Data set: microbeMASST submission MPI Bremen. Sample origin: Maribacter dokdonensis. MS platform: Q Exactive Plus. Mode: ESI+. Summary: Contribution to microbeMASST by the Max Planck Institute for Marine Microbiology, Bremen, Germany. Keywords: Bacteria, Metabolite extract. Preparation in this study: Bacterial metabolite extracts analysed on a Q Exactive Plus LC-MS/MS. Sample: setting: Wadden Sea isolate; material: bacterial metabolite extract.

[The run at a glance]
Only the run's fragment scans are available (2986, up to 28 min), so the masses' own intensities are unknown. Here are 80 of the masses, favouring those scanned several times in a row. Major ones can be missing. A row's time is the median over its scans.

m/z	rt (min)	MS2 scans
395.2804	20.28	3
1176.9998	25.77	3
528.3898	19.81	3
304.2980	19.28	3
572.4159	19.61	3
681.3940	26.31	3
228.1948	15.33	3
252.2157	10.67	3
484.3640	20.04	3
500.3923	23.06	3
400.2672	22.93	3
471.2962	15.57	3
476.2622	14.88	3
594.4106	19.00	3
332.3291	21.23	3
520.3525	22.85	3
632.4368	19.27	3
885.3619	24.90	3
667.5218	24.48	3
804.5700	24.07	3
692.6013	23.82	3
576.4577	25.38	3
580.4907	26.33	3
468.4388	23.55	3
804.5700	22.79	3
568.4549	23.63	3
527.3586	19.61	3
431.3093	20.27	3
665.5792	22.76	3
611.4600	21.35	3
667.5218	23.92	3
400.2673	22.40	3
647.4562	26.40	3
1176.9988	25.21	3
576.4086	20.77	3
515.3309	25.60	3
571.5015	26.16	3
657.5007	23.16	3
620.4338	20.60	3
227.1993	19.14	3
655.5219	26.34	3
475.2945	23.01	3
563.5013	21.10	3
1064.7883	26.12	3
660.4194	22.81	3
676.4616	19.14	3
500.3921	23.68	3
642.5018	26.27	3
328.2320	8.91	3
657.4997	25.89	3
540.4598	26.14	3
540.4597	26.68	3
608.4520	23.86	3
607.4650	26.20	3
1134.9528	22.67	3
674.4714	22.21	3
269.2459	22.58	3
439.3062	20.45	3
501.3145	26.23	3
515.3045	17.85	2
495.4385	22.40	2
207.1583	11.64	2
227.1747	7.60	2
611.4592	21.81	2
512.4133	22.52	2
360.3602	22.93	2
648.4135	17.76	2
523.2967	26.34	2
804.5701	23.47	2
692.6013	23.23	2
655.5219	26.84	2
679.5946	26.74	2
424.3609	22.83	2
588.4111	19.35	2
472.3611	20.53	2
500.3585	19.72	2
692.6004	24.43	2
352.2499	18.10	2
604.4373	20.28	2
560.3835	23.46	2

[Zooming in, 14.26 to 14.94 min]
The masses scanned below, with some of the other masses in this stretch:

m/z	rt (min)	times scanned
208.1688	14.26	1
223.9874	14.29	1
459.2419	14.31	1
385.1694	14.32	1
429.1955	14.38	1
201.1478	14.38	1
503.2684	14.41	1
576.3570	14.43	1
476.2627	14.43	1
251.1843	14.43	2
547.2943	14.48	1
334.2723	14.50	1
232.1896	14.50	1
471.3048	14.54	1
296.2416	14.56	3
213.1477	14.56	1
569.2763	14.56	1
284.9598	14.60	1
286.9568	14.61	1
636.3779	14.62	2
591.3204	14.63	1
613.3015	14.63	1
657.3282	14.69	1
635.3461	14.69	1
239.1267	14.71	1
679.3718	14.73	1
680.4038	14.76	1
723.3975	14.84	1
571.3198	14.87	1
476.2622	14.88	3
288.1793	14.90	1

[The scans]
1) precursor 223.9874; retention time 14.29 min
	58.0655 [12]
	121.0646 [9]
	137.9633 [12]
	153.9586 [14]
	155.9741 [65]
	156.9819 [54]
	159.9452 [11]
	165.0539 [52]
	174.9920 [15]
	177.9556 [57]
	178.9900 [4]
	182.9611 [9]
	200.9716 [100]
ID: Reads as inorganic or metal-containing ion.

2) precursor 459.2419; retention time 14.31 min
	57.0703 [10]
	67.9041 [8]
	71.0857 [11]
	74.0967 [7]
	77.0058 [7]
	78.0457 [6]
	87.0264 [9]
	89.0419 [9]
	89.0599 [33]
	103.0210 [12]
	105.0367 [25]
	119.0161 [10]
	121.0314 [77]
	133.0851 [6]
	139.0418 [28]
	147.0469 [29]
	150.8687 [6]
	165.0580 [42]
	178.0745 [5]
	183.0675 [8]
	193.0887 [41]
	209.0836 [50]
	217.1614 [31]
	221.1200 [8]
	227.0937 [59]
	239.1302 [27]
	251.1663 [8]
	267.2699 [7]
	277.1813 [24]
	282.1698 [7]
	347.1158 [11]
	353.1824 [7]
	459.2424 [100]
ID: Fragments with one fitting formula: 89.0599 C4H9O2+, 74.0967 C4H12N+, 71.0857 C5H11+, 57.0703 C4H9+. Possible markers: 89.0599 (polyethylene glycol unit). Tentative formulas, best first: C20H43O7S2+ 0.23. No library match.

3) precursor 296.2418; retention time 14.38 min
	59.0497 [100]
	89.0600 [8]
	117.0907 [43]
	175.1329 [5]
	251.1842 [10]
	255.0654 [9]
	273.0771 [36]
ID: Best ion formula, uncertain: C14H34NO5+.
Candidates for C14H30O5 [M+NH4]+, with the chance of each: CCOCC(C)OCC(C)OCC(C)OCC(C)O: 0.36; 2-[2-[2-(2-ethoxypropoxy)propoxy]propoxy]propan-1-ol, CCOC(C)COC(C)COC(C)COC(C)CO: 0.12; not listed: 0.52
Annotated peaks: 59.0497 C3H7O+; 89.0600 C4H9O2+; 117.0907 C6H13O2+; 251.1842 C12H27O5+ loss of C2H7N

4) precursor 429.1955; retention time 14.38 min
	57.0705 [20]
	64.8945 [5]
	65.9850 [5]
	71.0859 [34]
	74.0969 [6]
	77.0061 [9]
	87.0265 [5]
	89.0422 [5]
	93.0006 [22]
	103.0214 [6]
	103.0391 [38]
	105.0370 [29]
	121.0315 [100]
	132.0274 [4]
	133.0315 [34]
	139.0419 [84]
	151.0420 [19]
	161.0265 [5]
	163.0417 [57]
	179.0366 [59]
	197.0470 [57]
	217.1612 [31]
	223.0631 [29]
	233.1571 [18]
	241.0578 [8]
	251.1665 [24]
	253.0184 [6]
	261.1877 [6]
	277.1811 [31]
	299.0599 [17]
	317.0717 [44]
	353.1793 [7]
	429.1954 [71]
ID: Fragments with one fitting formula: 103.0391 C4H7O3+, 74.0969 C4H12N+, 71.0859 C5H11+. No confident formula. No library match.

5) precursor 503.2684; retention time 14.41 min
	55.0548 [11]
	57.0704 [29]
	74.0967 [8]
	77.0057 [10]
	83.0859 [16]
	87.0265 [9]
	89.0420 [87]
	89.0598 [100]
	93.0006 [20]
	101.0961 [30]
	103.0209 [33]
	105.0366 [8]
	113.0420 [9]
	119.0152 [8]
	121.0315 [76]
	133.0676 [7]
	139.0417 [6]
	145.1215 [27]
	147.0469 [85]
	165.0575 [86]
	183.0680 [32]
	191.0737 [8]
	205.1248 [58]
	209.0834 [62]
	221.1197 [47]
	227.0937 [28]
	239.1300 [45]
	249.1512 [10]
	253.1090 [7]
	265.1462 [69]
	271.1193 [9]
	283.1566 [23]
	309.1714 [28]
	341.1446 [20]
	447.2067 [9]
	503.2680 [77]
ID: Fragments with one fitting formula: 101.0961 C6H13O+, 89.0598 C4H9O2+, 83.0859 C6H11+, 74.0967 C4H12N+, 57.0704 C4H9+, 55.0548 C4H7+. Possible markers: 89.0598 (polyethylene glycol unit). No confident formula. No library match.

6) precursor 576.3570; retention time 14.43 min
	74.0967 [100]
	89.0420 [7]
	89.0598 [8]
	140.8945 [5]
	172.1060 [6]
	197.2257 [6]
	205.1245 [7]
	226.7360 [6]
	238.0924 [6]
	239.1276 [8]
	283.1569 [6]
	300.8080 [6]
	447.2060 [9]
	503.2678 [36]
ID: Fragments with one fitting formula: 89.0598 C4H9O2+, 74.0967 C4H12N+. No confident formula. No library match.

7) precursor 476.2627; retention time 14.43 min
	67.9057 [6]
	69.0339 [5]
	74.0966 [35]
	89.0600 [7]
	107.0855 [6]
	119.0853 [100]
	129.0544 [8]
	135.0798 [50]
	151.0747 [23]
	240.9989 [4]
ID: Fragments with one fitting formula: 129.0544 C6H9O3+, 119.0853 C9H11+, 107.0855 C8H11+, 89.0600 C4H9O2+, 74.0966 C4H12N+, 69.0339 C4H5O+. Tentative formulas, best first: C26H38NO7+ 0.41. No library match.

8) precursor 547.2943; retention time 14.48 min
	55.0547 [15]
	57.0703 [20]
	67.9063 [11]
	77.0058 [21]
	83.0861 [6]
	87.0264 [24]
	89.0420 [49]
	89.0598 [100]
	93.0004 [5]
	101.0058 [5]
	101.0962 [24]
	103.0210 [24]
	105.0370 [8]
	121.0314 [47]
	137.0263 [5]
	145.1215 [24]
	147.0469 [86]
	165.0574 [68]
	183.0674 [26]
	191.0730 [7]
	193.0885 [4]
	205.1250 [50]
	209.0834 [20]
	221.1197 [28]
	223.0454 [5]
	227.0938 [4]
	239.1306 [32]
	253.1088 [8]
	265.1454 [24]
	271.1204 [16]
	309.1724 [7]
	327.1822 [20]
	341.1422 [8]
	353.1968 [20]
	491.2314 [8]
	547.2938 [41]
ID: Fragments with one fitting formula: 101.0962 C6H13O+, 89.0598 C4H9O2+, 57.0703 C4H9+, 55.0547 C4H7+. Possible markers: 89.0598 (polyethylene glycol unit). No confident formula. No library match.

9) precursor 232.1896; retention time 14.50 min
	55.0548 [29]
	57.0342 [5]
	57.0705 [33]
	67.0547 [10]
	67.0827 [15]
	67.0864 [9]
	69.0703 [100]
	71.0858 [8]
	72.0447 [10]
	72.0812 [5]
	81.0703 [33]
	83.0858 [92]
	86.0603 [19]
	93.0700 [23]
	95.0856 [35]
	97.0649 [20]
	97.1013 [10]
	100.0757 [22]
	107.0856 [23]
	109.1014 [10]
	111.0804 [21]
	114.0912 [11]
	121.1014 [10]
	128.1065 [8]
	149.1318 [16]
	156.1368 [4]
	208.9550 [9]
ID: Likely formula C12H25NO3 ([M+H]+, ion C12H26NO3+).
Annotated peaks: 55.0548 C4H7+ loss of C8H19NO3; 57.0342 C3H5O+ loss of C9H21NO2; 57.0705 C4H9+ loss of C8H17NO3; 67.0547 C5H7+; 69.0703 C5H9+ loss of C7H17NO3; 71.0858 C5H11+ loss of C7H15NO3; 72.0447 C3H6NO+ loss of C9H20O2; 72.0812 C4H10N+ loss of C8H16O3; 81.0703 C6H9+; 83.0858 C6H11+ loss of C6H15NO3; 86.0603 C4H8NO+ loss of C8H18O2; 93.0700 C7H9+; 95.0856 C7H11+; 97.0649 C6H9O+; 97.1013 C7H13+ loss of C5H13NO3; 100.0757 C5H10NO+ loss of C7H16O2; 107.0856 C8H11+; 109.1014 C8H13+; 111.0804 C7H11O+; 114.0912 C6H12NO+ loss of C6H14O2; 121.1014 C9H13+; 128.1065 C7H14NO+ loss of C5H12O2; 149.1318 C11H17+

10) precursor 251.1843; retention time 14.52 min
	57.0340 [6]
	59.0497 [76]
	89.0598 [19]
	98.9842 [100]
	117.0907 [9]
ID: Composition C12H27O5+; not identified further. Some main peaks are unassigned, so the spectrum may be mixed.

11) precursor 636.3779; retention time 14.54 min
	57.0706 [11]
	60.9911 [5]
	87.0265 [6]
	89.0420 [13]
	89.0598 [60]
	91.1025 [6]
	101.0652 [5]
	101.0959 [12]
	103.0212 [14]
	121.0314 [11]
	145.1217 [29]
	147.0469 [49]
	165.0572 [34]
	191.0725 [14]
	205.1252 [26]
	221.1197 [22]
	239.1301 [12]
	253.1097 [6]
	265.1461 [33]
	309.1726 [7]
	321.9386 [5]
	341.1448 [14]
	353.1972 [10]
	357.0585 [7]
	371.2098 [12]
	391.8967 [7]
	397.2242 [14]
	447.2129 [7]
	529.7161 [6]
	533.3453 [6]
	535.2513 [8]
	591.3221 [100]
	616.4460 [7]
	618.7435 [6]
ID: Losses from the precursor: C2H7N to 591.3221. Fragments with one fitting formula: 101.0959 C6H13O+, 89.0598 C4H9O2+. Possible markers: 89.0598 (polyethylene glycol unit). No confident formula. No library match.

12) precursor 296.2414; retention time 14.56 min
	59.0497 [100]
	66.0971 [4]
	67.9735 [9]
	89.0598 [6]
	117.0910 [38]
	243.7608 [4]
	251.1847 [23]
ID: Best ion formula, uncertain: C14H34NO5+.
Candidates for C14H30O5 [M+NH4]+, with the chance of each: CCOCC(C)OCC(C)OCC(C)OCC(C)O: 0.27; 2-[2-[2-(2-ethoxypropoxy)propoxy]propoxy]propan-1-ol, CCOC(C)COC(C)COC(C)COC(C)CO: 0.08; CCOCCCOCCCOCCCOCCCO (in silico): 0.03; not listed: 0.62
Annotated peaks: 59.0497 C3H7O+; 89.0598 C4H9O2+; 117.0910 C6H13O2+; 251.1847 C12H27O5+ loss of C2H7N

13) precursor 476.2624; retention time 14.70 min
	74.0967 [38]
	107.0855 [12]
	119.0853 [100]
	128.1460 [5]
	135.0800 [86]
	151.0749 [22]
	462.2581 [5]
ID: Tentative formulas, best first: C26H38NO7+ 0.77. Under C26H38NO7+: fragments: 151.0749 C9H11O2+, 135.0800 C9H11O+, 119.0853 C9H11+, 107.0855 C8H11+, 74.0967 C4H12N+. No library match.

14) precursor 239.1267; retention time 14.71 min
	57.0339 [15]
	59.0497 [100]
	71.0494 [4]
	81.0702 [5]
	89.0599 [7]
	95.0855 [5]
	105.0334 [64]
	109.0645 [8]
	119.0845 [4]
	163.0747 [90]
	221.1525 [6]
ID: Likely formula C13H18O4 ([M+H]+, ion C13H19O4+). Class: Benzene and substituted derivatives.
Candidates for C13H18O4 [M+H]+, with the chance of each: 1-(2-hydroxypropoxy)propan-2-yl benzoate, CC(O)COCC(C)OC(=O)c1ccccc1: 0.10; not listed: 0.90
Annotated peaks: 57.0339 C3H5O+ loss of C10H14O3; 59.0497 C3H7O+ loss of C10H12O3; 71.0494 C4H7O+ loss of C9H12O3; 81.0702 C6H9+ loss of C7H10O4; 89.0599 C4H9O2+ loss of C9H10O2; 95.0855 C7H11+ loss of C6H8O4; 105.0334 C7H5O+ loss of C6H14O3; 109.0645 C7H9O+ loss of C6H10O3; 119.0845 C9H11+ loss of C4H8O4; 163.0747 C10H11O2+ loss of C3H8O2

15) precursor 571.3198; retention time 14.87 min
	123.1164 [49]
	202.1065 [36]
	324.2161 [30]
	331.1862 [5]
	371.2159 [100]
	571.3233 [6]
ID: Fragments with one fitting formula: 123.1164 C9H15+. Tentative formulas, best first: C28H47N2O10+ 0.39. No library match.

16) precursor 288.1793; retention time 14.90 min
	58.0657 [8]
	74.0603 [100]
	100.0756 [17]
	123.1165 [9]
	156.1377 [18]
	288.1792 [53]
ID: Likely formula C14H25NO5 ([M+H]+, ion C14H26NO5+).
Candidates for C14H25NO5 [M+H]+, with the chance of each: COC(=O)CCC(=O)OC1CC(C)(C)N(O)C(C)(C)C1: 0.16; CC1(C)CC(OC(=O)CCCC(=O)O)CC(C)(C)N1O (in silico): 0.11; CC(CC(=O)O)C(=O)OC1CC(C)(C)N(O)C(C)(C)C1: 0.04; not listed: 0.69
Annotated peaks: 58.0657 C3H8N+; 74.0603 C3H8NO+; 100.0756 C5H10NO+ loss of C9H16O4; 123.1165 C9H15+ loss of C5H11NO5; 156.1377 C9H18NO+ loss of C5H8O4; 288.1792 C14H26NO5+ precursor

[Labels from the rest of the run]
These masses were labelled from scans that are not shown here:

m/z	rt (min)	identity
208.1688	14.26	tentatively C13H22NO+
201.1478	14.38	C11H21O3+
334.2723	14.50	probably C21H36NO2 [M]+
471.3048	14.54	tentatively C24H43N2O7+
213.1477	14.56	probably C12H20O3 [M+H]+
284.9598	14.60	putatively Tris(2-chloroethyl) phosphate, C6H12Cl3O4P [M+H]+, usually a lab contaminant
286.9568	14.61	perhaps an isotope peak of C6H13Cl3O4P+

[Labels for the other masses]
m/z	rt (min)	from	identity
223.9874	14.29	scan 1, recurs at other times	probably an inorganic or metal-containing ion (perhaps background, or a peak's tail)
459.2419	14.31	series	probably a PEG-type polymer or detergent, in a series with steps of C2H4O
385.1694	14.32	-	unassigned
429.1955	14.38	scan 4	unassigned
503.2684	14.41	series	probably a PEG-type polymer or detergent, in a series with steps of C2H4O
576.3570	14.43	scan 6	unassigned
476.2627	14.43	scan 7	unassigned
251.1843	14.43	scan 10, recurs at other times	probably C12H27O5+ (the spectrum may be mixed) (perhaps background, or a peak's tail)
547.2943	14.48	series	probably a PEG-type polymer or detergent, in a series with steps of C2H4O
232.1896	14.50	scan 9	probably C12H25NO3 [M+H]+
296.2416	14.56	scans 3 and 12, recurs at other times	tentatively C14H34NO5+ (perhaps background, or a peak's tail)
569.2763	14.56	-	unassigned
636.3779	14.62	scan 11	unassigned
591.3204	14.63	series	probably a PEG-type polymer or detergent, in a series with steps of C2H4O
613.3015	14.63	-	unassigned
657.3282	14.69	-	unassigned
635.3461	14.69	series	probably a PEG-type polymer or detergent, in a series with steps of C2H4O
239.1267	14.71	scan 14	probably C13H18O4 [M+H]+
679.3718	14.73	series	probably a PEG-type polymer or detergent, in a series with steps of C2H4O
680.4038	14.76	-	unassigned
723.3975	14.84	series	probably a PEG-type polymer or detergent, in a series with steps of C2H4O
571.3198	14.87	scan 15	unassigned
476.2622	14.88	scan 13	unassigned
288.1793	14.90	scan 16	probably C14H25NO5 [M+H]+